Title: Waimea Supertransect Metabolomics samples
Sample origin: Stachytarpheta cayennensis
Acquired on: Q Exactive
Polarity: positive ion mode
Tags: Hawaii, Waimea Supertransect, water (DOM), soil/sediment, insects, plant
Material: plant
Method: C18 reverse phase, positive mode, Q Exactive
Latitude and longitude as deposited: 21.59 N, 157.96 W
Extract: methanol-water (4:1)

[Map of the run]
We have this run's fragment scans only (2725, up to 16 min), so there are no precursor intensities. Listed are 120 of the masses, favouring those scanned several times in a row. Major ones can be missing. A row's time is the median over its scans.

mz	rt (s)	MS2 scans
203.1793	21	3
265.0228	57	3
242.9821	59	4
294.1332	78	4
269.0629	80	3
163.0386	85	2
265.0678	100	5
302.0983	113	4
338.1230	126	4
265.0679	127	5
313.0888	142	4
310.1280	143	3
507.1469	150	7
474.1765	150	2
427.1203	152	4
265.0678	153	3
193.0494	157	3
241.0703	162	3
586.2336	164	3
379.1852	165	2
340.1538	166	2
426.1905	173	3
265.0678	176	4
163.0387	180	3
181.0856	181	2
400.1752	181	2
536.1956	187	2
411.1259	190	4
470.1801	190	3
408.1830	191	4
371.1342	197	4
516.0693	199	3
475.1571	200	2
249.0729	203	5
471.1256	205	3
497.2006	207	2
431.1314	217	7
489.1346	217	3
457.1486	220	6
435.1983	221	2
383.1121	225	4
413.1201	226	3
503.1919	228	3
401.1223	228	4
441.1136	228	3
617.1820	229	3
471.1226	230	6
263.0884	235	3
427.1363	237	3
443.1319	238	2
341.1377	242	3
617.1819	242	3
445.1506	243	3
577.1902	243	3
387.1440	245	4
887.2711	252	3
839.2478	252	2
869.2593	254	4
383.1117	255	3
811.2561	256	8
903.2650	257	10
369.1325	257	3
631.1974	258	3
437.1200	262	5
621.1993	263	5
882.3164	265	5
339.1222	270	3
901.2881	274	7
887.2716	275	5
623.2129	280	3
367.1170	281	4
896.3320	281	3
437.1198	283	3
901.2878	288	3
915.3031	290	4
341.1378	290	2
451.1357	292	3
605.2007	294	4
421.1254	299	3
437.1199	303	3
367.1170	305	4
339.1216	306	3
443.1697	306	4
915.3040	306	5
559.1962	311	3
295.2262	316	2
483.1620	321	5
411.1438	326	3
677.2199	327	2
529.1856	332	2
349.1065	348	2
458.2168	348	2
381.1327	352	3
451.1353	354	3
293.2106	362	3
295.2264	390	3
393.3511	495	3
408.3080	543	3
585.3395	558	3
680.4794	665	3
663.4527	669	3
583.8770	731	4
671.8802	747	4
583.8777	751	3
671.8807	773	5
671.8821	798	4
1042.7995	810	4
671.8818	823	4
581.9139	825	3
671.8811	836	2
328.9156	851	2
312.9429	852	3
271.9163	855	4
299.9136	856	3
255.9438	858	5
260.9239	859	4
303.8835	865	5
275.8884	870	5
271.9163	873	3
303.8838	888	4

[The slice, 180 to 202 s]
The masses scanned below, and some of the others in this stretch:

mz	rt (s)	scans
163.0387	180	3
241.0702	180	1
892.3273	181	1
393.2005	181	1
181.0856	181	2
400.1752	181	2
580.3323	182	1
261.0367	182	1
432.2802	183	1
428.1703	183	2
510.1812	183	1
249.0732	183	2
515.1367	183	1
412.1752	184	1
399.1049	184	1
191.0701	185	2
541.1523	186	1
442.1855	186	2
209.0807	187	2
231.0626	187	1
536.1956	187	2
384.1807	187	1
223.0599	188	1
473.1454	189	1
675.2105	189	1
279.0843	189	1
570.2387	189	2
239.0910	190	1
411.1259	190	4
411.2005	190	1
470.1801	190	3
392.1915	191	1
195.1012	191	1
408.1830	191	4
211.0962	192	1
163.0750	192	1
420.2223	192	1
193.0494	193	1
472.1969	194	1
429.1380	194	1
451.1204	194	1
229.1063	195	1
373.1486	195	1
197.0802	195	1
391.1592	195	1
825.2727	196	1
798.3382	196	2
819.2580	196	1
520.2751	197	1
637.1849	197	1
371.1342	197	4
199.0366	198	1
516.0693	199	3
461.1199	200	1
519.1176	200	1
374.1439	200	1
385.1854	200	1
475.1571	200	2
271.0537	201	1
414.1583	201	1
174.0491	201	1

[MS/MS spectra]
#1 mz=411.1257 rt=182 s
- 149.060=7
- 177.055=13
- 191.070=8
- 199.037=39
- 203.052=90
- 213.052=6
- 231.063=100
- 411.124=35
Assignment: [M+Na]+ of C17H24O10; a weak lead is Geniposide, COC(=O)C1=COC(OC2OC(CO)C(O)C(O)C2O)C2C(CO)=CCC12 or something close to it. (p = 0.57).
Assigned peaks:
149.060: C9H9O2+
177.055: C10H9O3+
191.070: C11H11O3+
199.037: C10H8NaO3+
203.052: C6H12NaO6+
213.052: C11H10NaO3+
231.063: C11H12NaO4+
411.124: C17H24NaO10+ precursor
Possible structures for C17H24O10 [M+Na]+ (probability):
Geniposide, COC(=O)C1=COC(OC2OC(CO)C(O)C(O)C2O)C2C(CO)=CCC12: 0.33
COCC1=COC(OC2OC(CO)C(O)C(O)C2O)C2C1C(=O)C1OC12C: 0.04
none of these: 0.63

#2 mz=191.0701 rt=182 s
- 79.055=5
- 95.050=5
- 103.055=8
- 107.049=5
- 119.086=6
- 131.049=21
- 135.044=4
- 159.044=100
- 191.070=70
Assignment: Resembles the [M+H-H2O]+ spectrum of IsoFerulic acid (COc1ccc(C=CC(=O)O)cc1O, m/z 177.0546); the precursor differs by +CH2. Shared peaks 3, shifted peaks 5. That gives C11H11O3+. The formula is firmer than the structure.
Assigned peaks:
103.055: C8H7+ loss of C3H4O3
119.086: C9H11+ loss of C2O3
131.049: C9H7O+ loss of C2H4O2
135.044: C8H7O2+ loss of C3H4O
159.044: C10H7O2+ loss of CH4O
191.070: C11H11O3+ precursor

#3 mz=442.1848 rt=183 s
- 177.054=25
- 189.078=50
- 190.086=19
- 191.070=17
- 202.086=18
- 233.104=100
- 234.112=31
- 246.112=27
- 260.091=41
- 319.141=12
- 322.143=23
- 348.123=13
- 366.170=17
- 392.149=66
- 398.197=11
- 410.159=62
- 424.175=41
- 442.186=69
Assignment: Best ion formula, uncertain: C24H28NO7+. A better scan would help confirm this. (p = 0.83).
Assigned peaks:
177.054: C10H9O3+
189.078: C11H11NO2+•
190.086: C11H12NO2+
191.070: C11H11O3+
202.086: C12H12NO2+
233.104: C13H15NO3+•
234.112: C13H16NO3+
246.112: C14H16NO3+
260.091: C14H14NO4+
319.141: C17H21NO5+•
322.143: C20H20NO3+
348.123: C21H18NO4+
366.170: C22H24NO4+ loss of C2H4O3
392.149: C23H22NO5+
398.197: C23H28NO5+ loss of CO2
410.159: C23H24NO6+ loss of CH4O
424.175: C24H26NO6+ loss of H2O
442.186: C24H28NO7+ precursor
Possible structures for C24H27NO7 [M+H]+ (probability):
COCCN1C(=O)C(=O)C(=C(O)c2ccc(OC)c(C)c2)C1c1cccc(OC)c1OC: 0.10
none of these: 0.90

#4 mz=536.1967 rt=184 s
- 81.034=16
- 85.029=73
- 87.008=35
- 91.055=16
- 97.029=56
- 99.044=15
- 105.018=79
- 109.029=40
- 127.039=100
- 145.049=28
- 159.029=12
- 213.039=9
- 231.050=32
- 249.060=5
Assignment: Likely formula C22H30O14 ([M+NH4]+, ion C22H34NO14+). (p = 0.99).
Assigned peaks:
81.034: C5H5O+
85.029: C4H5O2+
87.008: C3H3O3+
91.055: C7H7+
97.029: C5H5O2+
99.044: C5H7O2+
105.018: C3H5O4+
109.029: C6H5O2+
127.039: C6H7O3+
145.049: C6H9O4+
159.029: C6H7O5+
213.039: C9H9O6+
231.050: C9H11O7+
249.060: C9H13O8+

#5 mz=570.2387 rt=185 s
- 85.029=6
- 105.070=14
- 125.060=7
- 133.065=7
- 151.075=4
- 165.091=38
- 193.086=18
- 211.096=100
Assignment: Likely formula C23H36O15 ([M+NH4]+, ion C23H40NO15+). (p = 0.99).
Assigned peaks:
85.029: C4H5O2+
105.070: C8H9+
125.060: C7H9O2+
133.065: C9H9O+
151.075: C9H11O2+
165.091: C10H13O2+
193.086: C11H13O3+
211.096: C11H15O4+

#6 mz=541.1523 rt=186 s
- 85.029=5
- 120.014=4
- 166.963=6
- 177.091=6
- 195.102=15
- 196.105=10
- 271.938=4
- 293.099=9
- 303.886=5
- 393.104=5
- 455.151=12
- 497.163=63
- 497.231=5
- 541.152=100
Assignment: Elutes with scan 4, and the two masses fit one molecule, C22H30O14, as [M+NH4]+ there and [M+Na]+ here. So this ion is probably C22H30NaO14+.
Assigned peaks:
85.029: C4H5O2+
177.091: C11H13O2+
195.102: C11H15O3+
293.099: C13H18NaO6+
393.104: C15H21O12+
497.163: C21H30NaO12+ loss of CO2
541.152: C22H30NaO14+ precursor
Possible structures for C22H30O14 [M+Na]+ (probability):
O=C(O)CC(=O)OCC1OC(OCC2OC(OCc3ccccc3)C(O)C(O)C2O)C(O)C(O)C1O (in silico): 0.09
O=C(O)CC(=O)OCC1OC(OC2C(CO)OC(OCc3ccccc3)C(O)C2O)C(O)C(O)C1O (in silico): 0.03
none of these: 0.88

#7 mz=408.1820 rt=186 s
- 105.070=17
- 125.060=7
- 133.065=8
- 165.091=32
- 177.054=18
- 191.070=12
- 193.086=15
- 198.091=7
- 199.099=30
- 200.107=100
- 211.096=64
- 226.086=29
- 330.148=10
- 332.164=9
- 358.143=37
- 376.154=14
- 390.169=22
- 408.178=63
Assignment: By mass alone: 125.060 C7H9O2+, 105.070 C8H9+. No confident formula. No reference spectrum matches.

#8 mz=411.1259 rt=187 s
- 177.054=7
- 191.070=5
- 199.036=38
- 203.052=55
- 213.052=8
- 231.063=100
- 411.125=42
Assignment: Likely formula C17H24O10 ([M+Na]+, ion C17H24NaO10+). (p = 0.97).
Assigned peaks:
177.054: C10H9O3+
191.070: C11H11O3+
199.036: C10H8NaO3+
203.052: C6H12NaO6+
213.052: C11H10NaO3+
231.063: C11H12NaO4+
411.125: C17H24NaO10+ precursor
Possible structures for C17H24O10 [M+Na]+ (probability):
COC(=O)C1=COC(OC2OC(CO)C(O)C(O)C2O)C2C1=CCC2(C)O: 0.10
none of these: 0.90

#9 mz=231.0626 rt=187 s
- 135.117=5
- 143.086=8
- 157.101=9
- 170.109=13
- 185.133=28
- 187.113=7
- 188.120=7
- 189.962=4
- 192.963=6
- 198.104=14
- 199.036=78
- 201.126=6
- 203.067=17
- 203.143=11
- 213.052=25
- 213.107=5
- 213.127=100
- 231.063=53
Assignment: Likely formula C11H12O4 ([M+Na]+, ion C11H12NaO4+).

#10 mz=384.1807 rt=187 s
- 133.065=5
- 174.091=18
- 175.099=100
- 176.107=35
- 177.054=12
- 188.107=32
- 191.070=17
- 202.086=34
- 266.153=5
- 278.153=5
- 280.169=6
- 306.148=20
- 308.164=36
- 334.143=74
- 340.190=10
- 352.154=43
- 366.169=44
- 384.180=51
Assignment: Likely formula C22H25NO5 ([M+H]+, ion C22H26NO5+). (p = 0.95).
Assigned peaks:
133.065: C9H9O+
174.091: C11H12NO+
175.099: C11H13NO+•
176.107: C11H14NO+
177.054: C10H9O3+
188.107: C12H14NO+
191.070: C11H11O3+
202.086: C12H12NO2+
278.153: C19H20NO+
306.148: C20H20NO2+ loss of C2H6O3
308.164: C20H22NO2+ loss of C2H4O3
352.154: C21H22NO4+ loss of CH4O
366.169: C22H24NO4+ loss of H2O
384.180: C22H26NO5+ precursor

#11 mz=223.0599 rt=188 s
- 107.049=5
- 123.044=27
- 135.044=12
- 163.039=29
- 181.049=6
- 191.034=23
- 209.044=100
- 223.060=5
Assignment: Likely formula C11H10O5 ([M+H]+, ion C11H11O5+). (p = 0.94).
Assigned peaks:
107.049: C7H7O+
123.044: C7H7O2+
135.044: C8H7O2+ loss of C3H4O3
163.039: C9H7O3+ loss of C2H4O2
181.049: C9H9O4+ loss of C2H2O
191.034: C10H7O4+ loss of CH4O
209.044: C10H9O5+ loss of CH2
223.060: C11H11O5+ precursor
Possible structures for C11H10O5 [M+H]+ (probability):
COC(=O)C1=COC(=O)C2C(C=O)=CCC12: 0.22
methyl 7-hydroxy-2-oxo-3,4-dihydrochromene-3-carboxylate, COC(=O)C1Cc2ccc(O)cc2OC1=O: 0.18
methyl 2,5-dioxo-7,8-dihydro-6H-chromene-3-carboxylate, COC(=O)c1cc2c(oc1=O)CCCC2=O: 0.06
none of these: 0.54

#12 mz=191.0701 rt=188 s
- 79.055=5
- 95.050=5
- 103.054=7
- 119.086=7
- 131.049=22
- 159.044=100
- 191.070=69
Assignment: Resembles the [M+H-H2O]+ spectrum of IsoFerulic acid (COc1ccc(C=CC(=O)O)cc1O, m/z 177.0546); the precursor differs by +CH2. (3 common, 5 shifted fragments) That gives C11H11O3+. The formula is firmer than the structure.
Assigned peaks:
103.054: C8H7+ loss of C3H4O3
119.086: C9H11+ loss of C2O3
131.049: C9H7O+ loss of C2H4O2
159.044: C10H7O2+ loss of CH4O
191.070: C11H11O3+ precursor

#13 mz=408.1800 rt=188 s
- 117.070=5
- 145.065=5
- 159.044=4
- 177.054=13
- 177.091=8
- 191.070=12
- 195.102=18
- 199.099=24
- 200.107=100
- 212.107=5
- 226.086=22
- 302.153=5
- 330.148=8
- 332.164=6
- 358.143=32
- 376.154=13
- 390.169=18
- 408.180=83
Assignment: Composition C24H26NO5+; not identified further. (p = 0.99).
Assigned peaks:
117.070: C9H9+
145.065: C10H9O+
159.044: C10H7O2+
177.054: C10H9O3+
177.091: C11H13O2+
191.070: C11H11O3+
195.102: C11H15O3+
199.099: C13H13NO+•
200.107: C13H14NO+
212.107: C14H14NO+
226.086: C14H12NO2+
302.153: C21H20NO+
332.164: C22H22NO2+ loss of C2H4O3
358.143: C23H20NO3+
376.154: C23H22NO4+ loss of CH4O
390.169: C24H24NO4+ loss of H2O
408.180: C24H26NO5+ precursor

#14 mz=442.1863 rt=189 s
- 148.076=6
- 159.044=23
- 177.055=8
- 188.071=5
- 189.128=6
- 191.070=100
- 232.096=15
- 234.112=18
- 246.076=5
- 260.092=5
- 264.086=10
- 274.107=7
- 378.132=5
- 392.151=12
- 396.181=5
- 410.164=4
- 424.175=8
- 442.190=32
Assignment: Best ion formula, uncertain: C24H28NO7+. A better scan would help confirm this. (p = 0.61).
Assigned peaks:
148.076: C9H10NO+
159.044: C10H7O2+
177.055: C10H9O3+
188.071: C11H10NO2+
189.128: C13H17O+
191.070: C11H11O3+
232.096: C13H14NO3+
234.112: C13H16NO3+
246.076: C13H12NO4+
260.092: C14H14NO4+
264.086: C13H14NO5+
274.107: C15H16NO4+
392.151: C23H22NO5+
396.181: C23H26NO5+ loss of CH2O2
424.175: C24H26NO6+ loss of H2O
442.190: C24H28NO7+ precursor

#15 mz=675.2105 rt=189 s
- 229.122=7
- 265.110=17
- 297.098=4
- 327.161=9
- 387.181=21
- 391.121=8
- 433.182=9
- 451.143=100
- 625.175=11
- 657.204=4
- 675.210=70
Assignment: Formula only (level 4): C32H28F2N8O7, [M+H]+.
Assigned peaks:
265.110: C12H14FN4O2+
297.098: C15H13N4O3+
625.175: C31H23F2N8O5+
657.204: C32H27F2N8O6+ loss of H2O
675.210: C32H29F2N8O7+ precursor

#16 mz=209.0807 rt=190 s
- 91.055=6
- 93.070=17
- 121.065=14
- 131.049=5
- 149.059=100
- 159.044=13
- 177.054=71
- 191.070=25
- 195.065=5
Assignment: Composition C11H13O4+; not identified further. (p = 1.00).
Assigned peaks:
91.055: C7H7+
93.070: C7H9+
121.065: C8H9O+ loss of C3H4O3
131.049: C9H7O+ loss of C2H6O3
149.059: C9H9O2+ loss of C2H4O2
159.044: C10H7O2+
177.054: C10H9O3+ loss of CH4O
191.070: C11H11O3+ loss of H2O
195.065: C10H11O4+ loss of CH2

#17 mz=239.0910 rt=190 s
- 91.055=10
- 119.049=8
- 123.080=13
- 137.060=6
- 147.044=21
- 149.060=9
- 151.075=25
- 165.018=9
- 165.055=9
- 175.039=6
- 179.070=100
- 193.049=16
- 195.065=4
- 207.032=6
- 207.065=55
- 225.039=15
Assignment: Composition C12H15O5+; not identified further. (p = 1.00).
Assigned peaks:
91.055: C7H7+
119.049: C8H7O+
123.080: C8H11O+
137.060: C8H9O2+
147.044: C9H7O2+ loss of C3H8O3
149.060: C9H9O2+ loss of C3H6O3
151.075: C9H11O2+ loss of C3H4O3
165.018: C8H5O4+ loss of C4H10O
165.055: C9H9O3+ loss of C3H6O2
175.039: C10H7O3+
179.070: C10H11O3+ loss of C2H4O2
193.049: C10H9O4+ loss of C2H6O
195.065: C10H11O4+ loss of C2H4O
207.065: C11H11O4+ loss of CH4O

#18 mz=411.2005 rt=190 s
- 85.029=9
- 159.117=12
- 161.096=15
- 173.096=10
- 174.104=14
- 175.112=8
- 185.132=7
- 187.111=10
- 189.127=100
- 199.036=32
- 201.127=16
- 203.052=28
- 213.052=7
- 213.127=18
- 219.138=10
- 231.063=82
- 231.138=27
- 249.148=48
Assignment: Likely formula C21H30O8 ([M+H]+, ion C21H31O8+). (p = 0.76).
Assigned peaks:
85.029: C4H5O2+
159.117: C12H15+
161.096: C11H13O+
173.096: C12H13O+
174.104: C12H14O+•
175.112: C12H15O+
185.132: C14H17+
187.111: C13H15O+
189.127: C13H17O+
201.127: C14H17O+
213.127: C15H17O+
219.138: C14H19O2+
231.138: C15H19O2+
249.148: C15H21O3+

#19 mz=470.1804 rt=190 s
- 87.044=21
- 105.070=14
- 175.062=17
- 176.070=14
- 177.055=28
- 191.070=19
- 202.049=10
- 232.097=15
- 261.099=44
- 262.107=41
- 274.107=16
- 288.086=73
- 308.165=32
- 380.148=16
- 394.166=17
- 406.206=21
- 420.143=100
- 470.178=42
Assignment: Composition C25H28NO8+; not identified further. (p = 0.97).
Assigned peaks:
87.044: C4H7O2+
105.070: C8H9+
175.062: C10H9NO2+•
176.070: C10H10NO2+
177.055: C10H9O3+
191.070: C11H11O3+
202.049: C11H8NO3+
232.097: C13H14NO3+
261.099: C14H15NO4+•
262.107: C14H16NO4+
274.107: C15H16NO4+
288.086: C15H14NO5+
308.165: C20H22NO2+
380.148: C19H24O8+•
394.166: C23H24NO5+ loss of C2H4O3
470.178: C25H28NO8+ precursor

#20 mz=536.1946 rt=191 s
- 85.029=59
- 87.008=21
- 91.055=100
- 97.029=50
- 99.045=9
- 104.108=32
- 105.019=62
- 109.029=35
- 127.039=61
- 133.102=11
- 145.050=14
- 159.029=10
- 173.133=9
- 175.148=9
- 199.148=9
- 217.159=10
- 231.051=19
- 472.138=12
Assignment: Composition C22H34NO14+; not identified further. (p = 1.00).
Assigned peaks:
85.029: C4H5O2+
87.008: C3H3O3+
91.055: C7H7+
97.029: C5H5O2+
99.045: C5H7O2+
105.019: C3H5O4+
109.029: C6H5O2+
127.039: C6H7O3+
133.102: C10H13+
145.050: C6H9O4+
159.029: C6H7O5+
173.133: C13H17+
175.148: C13H19+
199.148: C15H19+
217.159: C15H21O+
231.051: C9H11O7+

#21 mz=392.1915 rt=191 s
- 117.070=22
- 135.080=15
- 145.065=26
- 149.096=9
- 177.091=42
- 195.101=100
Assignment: Likely formula C17H26O9 ([M+NH4]+, ion C17H30NO9+). (p = 0.92).
Assigned peaks:
117.070: C9H9+
135.080: C9H11O+
145.065: C10H9O+
149.096: C10H13O+
177.091: C11H13O2+
195.101: C11H15O3+

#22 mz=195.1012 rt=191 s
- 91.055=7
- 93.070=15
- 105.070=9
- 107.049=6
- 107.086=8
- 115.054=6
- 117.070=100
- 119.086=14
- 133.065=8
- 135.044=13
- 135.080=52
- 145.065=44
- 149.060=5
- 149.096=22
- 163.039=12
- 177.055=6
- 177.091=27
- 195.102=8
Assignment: Composition C11H15O3+; not identified further. (p = 1.00).
Assigned peaks:
91.055: C7H7+
93.070: C7H9+
105.070: C8H9+ loss of C3H6O3
107.049: C7H7O+ loss of C4H8O2
107.086: C8H11+ loss of C3H4O3
115.054: C9H7+
117.070: C9H9+ loss of C2H6O3
119.086: C9H11+ loss of C2H4O3
133.065: C9H9O+ loss of C2H6O2
135.044: C8H7O2+ loss of C3H8O
135.080: C9H11O+ loss of C2H4O2
145.065: C10H9O+
149.060: C9H9O2+ loss of C2H6O
149.096: C10H13O+ loss of CH2O2
177.091: C11H13O2+ loss of H2O
195.102: C11H15O3+ precursor

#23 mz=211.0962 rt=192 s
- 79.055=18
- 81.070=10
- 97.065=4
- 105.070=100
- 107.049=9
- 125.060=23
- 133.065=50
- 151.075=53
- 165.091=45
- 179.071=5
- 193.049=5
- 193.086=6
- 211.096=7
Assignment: Composition C11H15O4+; not identified further. (p = 1.00).
Assigned peaks:
79.055: C6H7+
81.070: C6H9+
97.065: C6H9O+
105.070: C8H9+
107.049: C7H7O+
125.060: C7H9O2+ loss of C4H6O2
133.065: C9H9O+ loss of C2H6O3
151.075: C9H11O2+ loss of C2H4O2
165.091: C10H13O2+ loss of CH2O2
179.071: C10H11O3+ loss of CH4O
193.086: C11H13O3+ loss of H2O
211.096: C11H15O4+ precursor

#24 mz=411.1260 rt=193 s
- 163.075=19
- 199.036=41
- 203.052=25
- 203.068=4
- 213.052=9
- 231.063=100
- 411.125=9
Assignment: Likely formula C17H24O10 ([M+Na]+, ion C17H24NaO10+). (p = 0.97).
Assigned peaks:
163.075: C10H11O2+
199.036: C10H8NaO3+
203.052: C6H12NaO6+
203.068: C10H12NaO3+
213.052: C11H10NaO3+
231.063: C11H12NaO4+
411.125: C17H24NaO10+ precursor
Possible structures for C17H24O10 [M+Na]+ (probability):
COC(=O)C1=COC(OC2OC(CO)C(O)C(O)C2O)C2C1=CCC2(C)O: 0.10
none of these: 0.90

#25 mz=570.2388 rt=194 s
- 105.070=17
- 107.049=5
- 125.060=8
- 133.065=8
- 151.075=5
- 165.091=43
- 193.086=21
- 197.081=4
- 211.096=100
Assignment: Likely formula C23H36O15 ([M+NH4]+, ion C23H40NO15+). (p = 0.99).
Assigned peaks:
105.070: C8H9+
107.049: C7H7O+
125.060: C7H9O2+
133.065: C9H9O+
151.075: C9H11O2+
165.091: C10H13O2+
193.086: C11H13O3+
197.081: C10H13O4+
211.096: C11H15O4+

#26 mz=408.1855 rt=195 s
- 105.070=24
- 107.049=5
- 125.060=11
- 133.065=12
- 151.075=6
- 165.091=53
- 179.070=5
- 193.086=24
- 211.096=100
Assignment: Likely formula C17H26O10 ([M+NH4]+, ion C17H30NO10+). (p = 1.00).
Assigned peaks:
105.070: C8H9+
107.049: C7H7O+
125.060: C7H9O2+
133.065: C9H9O+
151.075: C9H11O2+
165.091: C10H13O2+
179.070: C10H11O3+
193.086: C11H13O3+
211.096: C11H15O4+
Possible structures for C17H26O10 [M+NH4]+ (probability):
Mussaenoside, COC(=O)C1=COC(OC2OC(CO)C(O)C(O)C2O)C2C1CCC2(C)O: 0.13
COC(=O)C1COC(OC2OC(CO)C(O)C(O)C2O)C2C(CO)=CCC12: 0.09
none of these: 0.78

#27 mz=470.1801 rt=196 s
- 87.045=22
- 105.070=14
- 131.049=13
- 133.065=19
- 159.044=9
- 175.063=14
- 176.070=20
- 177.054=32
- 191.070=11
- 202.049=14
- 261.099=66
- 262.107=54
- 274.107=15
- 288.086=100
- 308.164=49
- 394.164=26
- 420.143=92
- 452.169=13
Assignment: Composition C25H28NO8+; not identified further. (p = 0.97).
Assigned peaks:
87.045: C4H7O2+
105.070: C8H9+
131.049: C9H7O+
133.065: C9H9O+
159.044: C10H7O2+
175.063: C10H9NO2+•
176.070: C10H10NO2+
177.054: C10H9O3+
191.070: C11H11O3+
202.049: C11H8NO3+
261.099: C14H15NO4+•
274.107: C15H16NO4+
288.086: C15H14NO5+
308.164: C20H22NO2+
394.164: C23H24NO5+ loss of C2H4O3
420.143: C24H22NO6+

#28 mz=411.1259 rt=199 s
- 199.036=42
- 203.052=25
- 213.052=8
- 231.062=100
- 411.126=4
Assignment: Likely formula C17H24O10 ([M+Na]+, ion C17H24NaO10+). (p = 0.99).
Assigned peaks:
199.036: C10H8NaO3+
203.052: C6H12NaO6+
213.052: C11H10NaO3+
231.062: C11H12NaO4+
411.126: C17H24NaO10+ precursor
Possible structures for C17H24O10 [M+Na]+ (probability):
COC(=O)C1=COC(OC2OC(CO)C(O)C(O)C2O)C2C1=CCC2(C)O: 0.06
Geniposide, COC(=O)C1=COC(OC2OC(CO)C(O)C(O)C2O)C2C(CO)=CCC12: 0.04
none of these: 0.90

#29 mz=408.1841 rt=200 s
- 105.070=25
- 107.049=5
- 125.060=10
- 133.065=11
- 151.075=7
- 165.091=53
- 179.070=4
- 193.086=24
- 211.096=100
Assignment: Likely formula C17H26O10 ([M+NH4]+, ion C17H30NO10+). (p = 1.00).
Assigned peaks:
105.070: C8H9+
107.049: C7H7O+
125.060: C7H9O2+
133.065: C9H9O+
151.075: C9H11O2+
165.091: C10H13O2+
179.070: C10H11O3+
193.086: C11H13O3+
211.096: C11H15O4+
Possible structures for C17H26O10 [M+NH4]+ (probability):
Mussaenoside, COC(=O)C1=COC(OC2OC(CO)C(O)C(O)C2O)C2C1CCC2(C)O: 0.13
COC(=O)C1COC(OC2OC(CO)C(O)C(O)C2O)C2C(CO)=CCC12: 0.09
none of these: 0.78

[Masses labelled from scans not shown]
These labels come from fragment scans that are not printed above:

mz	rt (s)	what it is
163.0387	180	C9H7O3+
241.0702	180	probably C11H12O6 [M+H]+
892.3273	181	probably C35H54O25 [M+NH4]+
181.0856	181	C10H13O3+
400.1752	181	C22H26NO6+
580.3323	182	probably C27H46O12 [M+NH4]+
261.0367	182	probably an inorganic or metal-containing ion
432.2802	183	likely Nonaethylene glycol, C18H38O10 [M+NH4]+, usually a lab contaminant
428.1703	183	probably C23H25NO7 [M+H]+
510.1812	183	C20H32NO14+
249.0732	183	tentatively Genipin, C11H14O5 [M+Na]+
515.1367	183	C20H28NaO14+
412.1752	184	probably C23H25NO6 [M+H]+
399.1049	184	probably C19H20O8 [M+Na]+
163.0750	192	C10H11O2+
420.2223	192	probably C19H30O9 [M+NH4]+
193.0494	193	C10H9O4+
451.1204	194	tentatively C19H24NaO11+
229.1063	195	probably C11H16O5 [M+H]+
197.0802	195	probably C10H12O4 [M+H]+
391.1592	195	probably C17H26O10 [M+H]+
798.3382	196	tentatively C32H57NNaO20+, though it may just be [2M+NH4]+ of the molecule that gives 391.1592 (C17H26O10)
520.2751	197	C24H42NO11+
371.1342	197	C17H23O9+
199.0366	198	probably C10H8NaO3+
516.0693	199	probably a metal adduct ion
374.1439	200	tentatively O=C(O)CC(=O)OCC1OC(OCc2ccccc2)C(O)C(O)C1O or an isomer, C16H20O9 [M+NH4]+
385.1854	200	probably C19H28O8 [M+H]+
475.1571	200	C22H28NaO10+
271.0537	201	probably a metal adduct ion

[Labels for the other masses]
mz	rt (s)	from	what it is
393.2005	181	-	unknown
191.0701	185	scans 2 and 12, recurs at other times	C11H11O3+ (perhaps background, or a peak's tail)
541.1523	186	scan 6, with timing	probably [M+Na]+ of the molecule that gives 536.1956 (C22H30O14)
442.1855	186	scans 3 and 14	tentatively C24H28NO7+
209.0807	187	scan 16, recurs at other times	C11H13O4+ (perhaps background, or a peak's tail)
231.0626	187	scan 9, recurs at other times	probably C11H12O4 [M+Na]+ (perhaps background, or a peak's tail)
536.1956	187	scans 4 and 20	probably C22H30O14 [M+NH4]+
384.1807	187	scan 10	probably C22H25NO5 [M+H]+
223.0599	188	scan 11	probably C11H10O5 [M+H]+
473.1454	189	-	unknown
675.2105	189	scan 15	probably C32H28F2N8O7 [M+H]+
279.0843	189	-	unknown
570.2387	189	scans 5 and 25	probably C23H36O15 [M+NH4]+
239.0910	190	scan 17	C12H15O5+
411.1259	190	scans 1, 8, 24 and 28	tentatively Geniposide or an isomer, C17H24O10 [M+Na]+
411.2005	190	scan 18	probably C21H30O8 [M+H]+
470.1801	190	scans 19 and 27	C25H28NO8+
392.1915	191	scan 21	probably C17H26O9 [M+NH4]+
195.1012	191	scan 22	C11H15O3+
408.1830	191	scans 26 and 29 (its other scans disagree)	probably C17H26O10 [M+NH4]+
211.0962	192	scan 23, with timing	probably [M+H-H2O]+ of the molecule that gives 229.1063 (C11H16O5)
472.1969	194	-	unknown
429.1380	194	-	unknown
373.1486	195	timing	probably [M+H-H2O]+ of the molecule that gives 391.1592 (C17H26O10)
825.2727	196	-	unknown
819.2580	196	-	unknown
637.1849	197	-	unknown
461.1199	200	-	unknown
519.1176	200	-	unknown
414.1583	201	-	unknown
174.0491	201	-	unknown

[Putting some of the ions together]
- At 187 s, 2 masses probably come from one molecule, C22H30O14: 536.1956 [M+NH4]+ and 541.1523 [M+Na]+.
- At 195 s, 2 masses probably come from one molecule, C11H16O5: 229.1063 [M+H]+ and 211.0962 [M+H-H2O]+.
- At 195 s, 2 masses probably come from one molecule, C17H26O10: 391.1592 [M+H]+ and 373.1486 [M+H-H2O]+.